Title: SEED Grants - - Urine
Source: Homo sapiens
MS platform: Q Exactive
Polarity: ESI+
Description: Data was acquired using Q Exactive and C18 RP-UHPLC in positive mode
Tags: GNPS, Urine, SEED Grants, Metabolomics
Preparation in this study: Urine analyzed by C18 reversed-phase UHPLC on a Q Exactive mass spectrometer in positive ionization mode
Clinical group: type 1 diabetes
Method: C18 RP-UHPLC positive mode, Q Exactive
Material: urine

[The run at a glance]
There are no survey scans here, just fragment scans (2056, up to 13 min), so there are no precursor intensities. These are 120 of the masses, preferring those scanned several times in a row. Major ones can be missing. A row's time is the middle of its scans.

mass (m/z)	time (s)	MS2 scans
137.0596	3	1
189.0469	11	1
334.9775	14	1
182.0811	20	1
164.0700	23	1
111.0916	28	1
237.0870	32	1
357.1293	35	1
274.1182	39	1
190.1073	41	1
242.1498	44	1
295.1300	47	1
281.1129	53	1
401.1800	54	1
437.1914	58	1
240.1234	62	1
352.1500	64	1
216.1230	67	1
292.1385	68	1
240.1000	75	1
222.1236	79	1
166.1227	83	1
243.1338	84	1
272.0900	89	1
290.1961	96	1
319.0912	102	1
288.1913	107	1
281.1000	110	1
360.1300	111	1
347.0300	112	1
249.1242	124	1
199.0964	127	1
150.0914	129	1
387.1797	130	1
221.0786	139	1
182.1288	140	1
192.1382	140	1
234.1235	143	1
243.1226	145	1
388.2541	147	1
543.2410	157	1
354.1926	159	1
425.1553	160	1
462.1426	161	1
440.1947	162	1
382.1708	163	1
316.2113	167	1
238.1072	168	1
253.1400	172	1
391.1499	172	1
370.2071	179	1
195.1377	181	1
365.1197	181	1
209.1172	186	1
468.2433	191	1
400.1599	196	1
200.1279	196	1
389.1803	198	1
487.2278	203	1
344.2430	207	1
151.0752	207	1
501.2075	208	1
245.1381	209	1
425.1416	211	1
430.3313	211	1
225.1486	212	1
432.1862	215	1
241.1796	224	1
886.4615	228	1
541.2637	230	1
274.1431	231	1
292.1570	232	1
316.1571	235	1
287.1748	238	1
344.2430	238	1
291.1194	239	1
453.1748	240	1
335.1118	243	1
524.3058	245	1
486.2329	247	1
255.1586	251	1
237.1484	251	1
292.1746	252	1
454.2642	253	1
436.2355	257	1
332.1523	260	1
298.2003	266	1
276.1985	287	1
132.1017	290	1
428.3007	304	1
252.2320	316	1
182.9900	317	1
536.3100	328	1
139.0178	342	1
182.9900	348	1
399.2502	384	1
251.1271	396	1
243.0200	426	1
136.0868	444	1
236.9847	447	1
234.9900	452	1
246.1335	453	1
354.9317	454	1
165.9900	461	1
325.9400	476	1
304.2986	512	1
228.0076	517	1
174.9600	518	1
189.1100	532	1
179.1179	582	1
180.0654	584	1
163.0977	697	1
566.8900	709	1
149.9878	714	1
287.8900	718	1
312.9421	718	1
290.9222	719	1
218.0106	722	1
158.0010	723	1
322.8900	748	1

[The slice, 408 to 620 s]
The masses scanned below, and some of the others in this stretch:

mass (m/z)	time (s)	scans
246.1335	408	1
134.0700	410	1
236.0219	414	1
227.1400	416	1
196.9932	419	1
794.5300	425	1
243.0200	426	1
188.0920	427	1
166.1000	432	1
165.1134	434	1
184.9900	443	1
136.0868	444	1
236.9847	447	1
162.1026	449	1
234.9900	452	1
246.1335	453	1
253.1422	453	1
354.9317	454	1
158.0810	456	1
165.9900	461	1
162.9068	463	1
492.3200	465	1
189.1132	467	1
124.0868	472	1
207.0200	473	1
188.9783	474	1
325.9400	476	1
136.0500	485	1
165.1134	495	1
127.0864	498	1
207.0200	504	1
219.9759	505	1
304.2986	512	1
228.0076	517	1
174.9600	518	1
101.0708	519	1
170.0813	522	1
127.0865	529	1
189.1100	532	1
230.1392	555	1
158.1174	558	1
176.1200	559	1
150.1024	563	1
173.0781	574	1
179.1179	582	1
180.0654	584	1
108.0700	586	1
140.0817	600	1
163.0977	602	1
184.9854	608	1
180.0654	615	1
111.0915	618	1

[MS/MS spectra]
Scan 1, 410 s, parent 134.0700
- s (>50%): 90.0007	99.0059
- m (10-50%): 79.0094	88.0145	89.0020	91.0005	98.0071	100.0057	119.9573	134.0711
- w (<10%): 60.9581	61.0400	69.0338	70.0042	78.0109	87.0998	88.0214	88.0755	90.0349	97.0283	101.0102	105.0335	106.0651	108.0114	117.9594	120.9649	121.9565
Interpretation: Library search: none. No confident formula. Fragments with one fitting formula: 106.0651 C7H8N+, 69.0338 C4H5O+.

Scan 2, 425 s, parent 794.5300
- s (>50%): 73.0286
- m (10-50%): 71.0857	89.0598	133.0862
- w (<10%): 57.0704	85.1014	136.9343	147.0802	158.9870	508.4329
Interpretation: Ion C40H76NO14+, likely [M+NH4]+ of C40H72O14; structure open.
Peak formulas, by exact mass:
m/z 57.0704 C4H9+
m/z 71.0857 C5H11+
m/z 73.0286 C3H5O2+
m/z 85.1014 C6H13+
m/z 89.0598 C4H9O2+
m/z 133.0862 C6H13O3+
m/z 147.0802 C10H11O+
Possible structures for C40H72O14 [M+NH4]+ (probability):
CCCCCCCCCc1ccc(OCCOCCOCCOCCOCCOCCOCCOCCOCCOCCOCCOCC(=O)OC)cc1 0.12
CCCCCCCCCc1ccc(OCCOCCOCCOCCOCCOCCOCCOCCOCCOCCOCCOCCC(=O)O)cc1 0.10
CCCCCCCCCc1ccc(OCCOCCOCCOCCOCCOCCOCCOCCOCCOCCOCCOCCOC=O)cc1 (in silico) 0.06
other 0.72

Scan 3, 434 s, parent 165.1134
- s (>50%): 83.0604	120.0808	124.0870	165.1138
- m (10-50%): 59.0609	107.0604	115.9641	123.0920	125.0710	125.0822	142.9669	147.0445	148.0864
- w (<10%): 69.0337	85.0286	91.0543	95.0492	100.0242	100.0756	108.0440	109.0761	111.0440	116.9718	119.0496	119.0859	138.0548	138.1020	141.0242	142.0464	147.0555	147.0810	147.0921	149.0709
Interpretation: The ion is C8H13N4+.
Peak formulas, by exact mass:
m/z 59.0609 C2H7N2+
m/z 83.0604 C4H7N2+
m/z 107.0604 C6H7N2+
m/z 123.0920 C7H11N2+
m/z 124.0870 C6H10N3+
m/z 125.0822 C5H9N4+
m/z 148.0864 C8H10N3+
m/z 165.1138 precursor

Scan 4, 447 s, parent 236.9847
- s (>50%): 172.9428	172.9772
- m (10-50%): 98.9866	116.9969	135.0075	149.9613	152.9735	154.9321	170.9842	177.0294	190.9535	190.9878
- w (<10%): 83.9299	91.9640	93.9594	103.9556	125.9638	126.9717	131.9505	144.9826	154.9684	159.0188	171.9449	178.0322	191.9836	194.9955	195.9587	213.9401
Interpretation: Reads as inorganic or metal-containing ion.

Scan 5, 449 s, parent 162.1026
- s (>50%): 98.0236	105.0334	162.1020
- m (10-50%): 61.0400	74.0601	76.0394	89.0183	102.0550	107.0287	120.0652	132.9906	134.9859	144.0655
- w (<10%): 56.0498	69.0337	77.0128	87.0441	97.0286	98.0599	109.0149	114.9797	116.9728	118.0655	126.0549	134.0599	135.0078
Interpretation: Tentative composition C9H12N3+. This spectrum alone may not be enough to confirm it. Much of the strong signal is not assigned to this ion.

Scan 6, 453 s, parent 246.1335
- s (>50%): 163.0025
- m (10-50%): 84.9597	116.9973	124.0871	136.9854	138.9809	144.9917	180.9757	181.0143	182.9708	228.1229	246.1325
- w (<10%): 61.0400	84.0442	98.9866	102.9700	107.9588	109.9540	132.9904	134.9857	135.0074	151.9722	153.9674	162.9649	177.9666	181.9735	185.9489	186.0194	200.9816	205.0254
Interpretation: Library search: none. No confident formula. Losses from the precursor: H2O to 228.1229. Fragments with one fitting formula: 124.0871 C6H10N3+.

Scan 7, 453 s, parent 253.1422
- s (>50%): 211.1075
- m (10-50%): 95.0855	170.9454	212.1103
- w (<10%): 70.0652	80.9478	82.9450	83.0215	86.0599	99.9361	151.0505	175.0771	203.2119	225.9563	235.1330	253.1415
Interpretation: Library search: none. No confident formula. Fragments with one fitting formula: 95.0855 C7H11+, 86.0599 C4H8NO+, 70.0652 C4H8N+.

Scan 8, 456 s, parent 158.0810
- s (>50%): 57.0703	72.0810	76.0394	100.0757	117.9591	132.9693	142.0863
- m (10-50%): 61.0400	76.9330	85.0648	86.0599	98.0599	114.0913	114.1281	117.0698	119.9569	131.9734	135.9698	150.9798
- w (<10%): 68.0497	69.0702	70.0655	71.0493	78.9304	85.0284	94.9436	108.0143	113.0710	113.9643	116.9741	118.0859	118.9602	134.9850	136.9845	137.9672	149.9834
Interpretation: Ion C7H12NO3+, likely [M+H]+ of C7H11NO3; structure open.
Peak formulas, by exact mass:
m/z 57.0703 C4H9+
m/z 68.0497 C4H6N+
m/z 69.0702 C5H9+
m/z 70.0655 C4H8N+
m/z 71.0493 C4H7O+
m/z 72.0810 C4H10N+
m/z 76.0394 C2H6NO2+
m/z 85.0284 C4H5O2+
m/z 85.0648 C5H9O+
m/z 86.0599 C4H8NO+
m/z 98.0599 C5H8NO+
m/z 100.0757 C5H10NO+
m/z 114.0913 C6H12NO+

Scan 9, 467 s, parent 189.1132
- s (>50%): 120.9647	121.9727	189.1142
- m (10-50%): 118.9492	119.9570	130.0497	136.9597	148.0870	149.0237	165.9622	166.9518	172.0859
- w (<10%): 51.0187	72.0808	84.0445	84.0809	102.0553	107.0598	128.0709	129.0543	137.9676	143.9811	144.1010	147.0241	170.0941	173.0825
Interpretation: Reads as inorganic or metal-containing ion. A better scan would help confirm this.

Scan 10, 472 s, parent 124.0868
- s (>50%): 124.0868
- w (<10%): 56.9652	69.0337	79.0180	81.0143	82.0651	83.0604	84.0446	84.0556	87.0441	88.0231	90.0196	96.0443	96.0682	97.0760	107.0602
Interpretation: The ion is C6H10N3+. Class: Diazines.
Peak formulas, by exact mass:
m/z 82.0651 C5H8N+
m/z 83.0604 C4H7N2+
m/z 84.0556 C3H6N3+
m/z 97.0760 C5H9N2+
m/z 107.0602 C6H7N2+
m/z 124.0868 precursor

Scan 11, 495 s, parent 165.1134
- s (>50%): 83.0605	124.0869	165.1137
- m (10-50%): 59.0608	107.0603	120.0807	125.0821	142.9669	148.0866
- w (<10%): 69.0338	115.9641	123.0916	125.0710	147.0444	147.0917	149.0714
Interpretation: The ion is C8H13N4+.
Peak formulas, by exact mass:
m/z 59.0608 C2H7N2+
m/z 83.0605 C4H7N2+
m/z 107.0603 C6H7N2+
m/z 123.0916 C7H11N2+
m/z 124.0869 C6H10N3+
m/z 125.0821 C5H9N4+
m/z 148.0866 C8H10N3+
m/z 165.1137 precursor

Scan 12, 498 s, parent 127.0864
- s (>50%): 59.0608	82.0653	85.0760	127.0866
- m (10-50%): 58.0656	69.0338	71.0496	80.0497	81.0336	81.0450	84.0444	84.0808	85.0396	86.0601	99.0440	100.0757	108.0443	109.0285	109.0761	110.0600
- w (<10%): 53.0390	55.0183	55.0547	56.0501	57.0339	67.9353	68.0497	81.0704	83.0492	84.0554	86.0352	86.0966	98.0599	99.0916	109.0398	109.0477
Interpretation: The ion is C6H11N2O+.
Peak formulas, by exact mass:
m/z 53.0390 C4H5+
m/z 55.0183 C3H3O+
m/z 55.0547 C4H7+
m/z 56.0501 C3H6N+
m/z 57.0339 C3H5O+
m/z 58.0656 C3H8N+
m/z 59.0608 C2H7N2+
m/z 68.0497 C4H6N+
m/z 69.0338 C4H5O+
m/z 71.0496 C4H7O+
m/z 80.0497 C5H6N+
m/z 81.0336 C5H5O+
m/z 81.0450 C4H5N2+
m/z 82.0653 C5H8N+
m/z 84.0444 C4H6NO+
m/z 84.0808 C5H10N+
m/z 85.0396 C3H5N2O+
m/z 85.0760 C4H9N2+
m/z 86.0601 C4H8NO+
m/z 98.0599 C5H8NO+
m/z 99.0916 C5H11N2+
m/z 100.0757 C5H10NO+
m/z 109.0761 C6H9N2+
m/z 110.0600 C6H8NO+
m/z 127.0866 precursor

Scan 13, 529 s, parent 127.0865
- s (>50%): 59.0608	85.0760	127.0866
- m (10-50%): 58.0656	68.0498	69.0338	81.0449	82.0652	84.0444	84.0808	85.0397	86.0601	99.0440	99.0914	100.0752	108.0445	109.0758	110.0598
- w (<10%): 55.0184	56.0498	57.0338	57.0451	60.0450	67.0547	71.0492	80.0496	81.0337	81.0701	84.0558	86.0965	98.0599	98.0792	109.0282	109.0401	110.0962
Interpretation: The ion is C6H11N2O+.
Peak formulas, by exact mass:
m/z 55.0184 C3H3O+
m/z 56.0498 C3H6N+
m/z 57.0338 C3H5O+
m/z 57.0451 C2H5N2+
m/z 58.0656 C3H8N+
m/z 59.0608 C2H7N2+
m/z 68.0498 C4H6N+
m/z 69.0338 C4H5O+
m/z 80.0496 C5H6N+
m/z 81.0337 C5H5O+
m/z 81.0449 C4H5N2+
m/z 82.0652 C5H8N+
m/z 84.0444 C4H6NO+
m/z 84.0808 C5H10N+
m/z 85.0397 C3H5N2O+
m/z 85.0760 C4H9N2+
m/z 86.0601 C4H8NO+
m/z 98.0599 C5H8NO+
m/z 99.0914 C5H11N2+
m/z 100.0752 C5H10NO+
m/z 109.0758 C6H9N2+
m/z 110.0598 C6H8NO+
m/z 127.0866 precursor

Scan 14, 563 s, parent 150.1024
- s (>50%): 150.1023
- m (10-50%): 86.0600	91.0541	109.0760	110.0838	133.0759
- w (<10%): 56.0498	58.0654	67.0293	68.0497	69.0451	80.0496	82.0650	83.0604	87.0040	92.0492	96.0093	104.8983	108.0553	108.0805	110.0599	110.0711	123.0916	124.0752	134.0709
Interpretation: The ion is C8H12N3+.
Peak formulas, by exact mass:
m/z 56.0498 C3H6N+
m/z 58.0654 C3H8N+
m/z 68.0497 C4H6N+
m/z 69.0451 C3H5N2+
m/z 82.0650 C5H8N+
m/z 83.0604 C4H7N2+
m/z 91.0541 C7H7+
m/z 108.0553 C5H6N3+
m/z 109.0760 C6H9N2+
m/z 110.0711 C5H8N3+
m/z 123.0916 C7H11N2+
m/z 133.0759 C8H9N2+
m/z 134.0709 C7H8N3+
m/z 150.1023 precursor

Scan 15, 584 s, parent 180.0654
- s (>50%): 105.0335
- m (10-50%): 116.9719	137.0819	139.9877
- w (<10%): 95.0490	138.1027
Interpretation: The ion is C9H10NO3+. Class: Benzene and substituted derivatives.
Peak formulas, by exact mass:
m/z 105.0335 C7H5O+

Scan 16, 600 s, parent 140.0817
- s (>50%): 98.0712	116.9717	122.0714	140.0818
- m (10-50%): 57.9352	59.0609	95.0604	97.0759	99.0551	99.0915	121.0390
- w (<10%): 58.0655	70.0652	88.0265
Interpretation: Ion C6H10N3O+, likely [M+H]+ of C6H9N3O; structure open. Class: Organonitrogen compounds.
Peak formulas, by exact mass:
m/z 58.0655 C3H8N+
m/z 59.0609 C2H7N2+
m/z 70.0652 C4H8N+
m/z 95.0604 C5H7N2+
m/z 97.0759 C5H9N2+
m/z 98.0712 C4H8N3+
m/z 99.0551 C4H7N2O+
m/z 122.0714 C6H8N3+
m/z 140.0818 precursor

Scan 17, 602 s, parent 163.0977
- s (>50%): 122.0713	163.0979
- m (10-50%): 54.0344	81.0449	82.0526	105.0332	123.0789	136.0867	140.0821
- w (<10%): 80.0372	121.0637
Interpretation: The ion is C8H11N4+.
Peak formulas, by exact mass:
m/z 54.0344 C3H4N+
m/z 81.0449 C4H5N2+
m/z 121.0637 C6H7N3+•
m/z 122.0713 C6H8N3+
m/z 123.0789 C6H9N3+•
m/z 136.0867 C7H10N3+
m/z 163.0979 precursor

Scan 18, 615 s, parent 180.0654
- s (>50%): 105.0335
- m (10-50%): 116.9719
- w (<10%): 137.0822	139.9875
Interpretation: The ion is C9H10NO3+. Class: Benzene and substituted derivatives.
Peak formulas, by exact mass:
m/z 105.0335 C7H5O+

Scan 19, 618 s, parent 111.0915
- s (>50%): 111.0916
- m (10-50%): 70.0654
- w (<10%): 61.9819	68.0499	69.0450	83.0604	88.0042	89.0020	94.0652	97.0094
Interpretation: The ion is C6H11N2+.
Peak formulas, by exact mass:
m/z 68.0499 C4H6N+
m/z 69.0450 C3H5N2+
m/z 70.0654 C4H8N+
m/z 83.0604 C4H7N2+
m/z 94.0652 C6H8N+
m/z 111.0916 precursor

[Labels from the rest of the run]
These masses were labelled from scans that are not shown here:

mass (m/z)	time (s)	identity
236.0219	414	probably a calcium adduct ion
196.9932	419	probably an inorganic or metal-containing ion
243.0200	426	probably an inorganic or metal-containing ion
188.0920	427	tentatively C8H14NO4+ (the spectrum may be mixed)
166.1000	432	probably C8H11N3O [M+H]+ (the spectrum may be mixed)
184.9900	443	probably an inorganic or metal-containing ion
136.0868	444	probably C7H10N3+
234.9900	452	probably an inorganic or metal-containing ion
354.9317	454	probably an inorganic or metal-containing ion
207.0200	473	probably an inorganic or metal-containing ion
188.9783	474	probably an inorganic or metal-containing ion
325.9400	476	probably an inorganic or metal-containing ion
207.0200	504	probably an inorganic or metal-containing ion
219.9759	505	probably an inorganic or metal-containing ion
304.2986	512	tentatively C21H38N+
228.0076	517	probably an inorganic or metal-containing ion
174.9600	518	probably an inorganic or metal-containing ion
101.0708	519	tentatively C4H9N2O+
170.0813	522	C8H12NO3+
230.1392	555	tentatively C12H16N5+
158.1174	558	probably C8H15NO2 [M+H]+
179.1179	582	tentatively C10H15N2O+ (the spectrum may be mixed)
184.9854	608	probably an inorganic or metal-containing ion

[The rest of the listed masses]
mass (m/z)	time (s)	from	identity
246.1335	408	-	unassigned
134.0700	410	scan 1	unassigned
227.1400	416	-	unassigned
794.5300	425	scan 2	probably C40H72O14 [M+NH4]+
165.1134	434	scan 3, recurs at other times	C8H13N4+ (perhaps background, or a peak's tail)
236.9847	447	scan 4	probably an inorganic or metal-containing ion
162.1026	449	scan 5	tentatively C9H12N3+ (the spectrum may be mixed)
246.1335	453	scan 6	unassigned
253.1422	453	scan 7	unassigned
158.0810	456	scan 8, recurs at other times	probably C7H11NO3 [M+H]+ (perhaps background, or a peak's tail)
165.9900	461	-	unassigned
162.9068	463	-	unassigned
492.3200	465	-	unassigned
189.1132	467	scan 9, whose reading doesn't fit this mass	unassigned
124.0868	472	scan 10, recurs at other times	C6H10N3+ (perhaps background, or a peak's tail)
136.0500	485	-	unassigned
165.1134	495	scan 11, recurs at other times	C8H13N4+ (perhaps background, or a peak's tail)
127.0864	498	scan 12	C6H11N2O+
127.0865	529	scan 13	C6H11N2O+
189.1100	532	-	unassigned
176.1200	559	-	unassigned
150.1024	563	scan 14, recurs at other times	C8H12N3+ (perhaps background, or a peak's tail)
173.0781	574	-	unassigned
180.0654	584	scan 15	C9H10NO3+
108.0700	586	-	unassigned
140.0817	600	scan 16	probably C6H9N3O [M+H]+
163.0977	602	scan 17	C8H11N4+
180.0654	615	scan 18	C9H10NO3+
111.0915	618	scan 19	C6H11N2+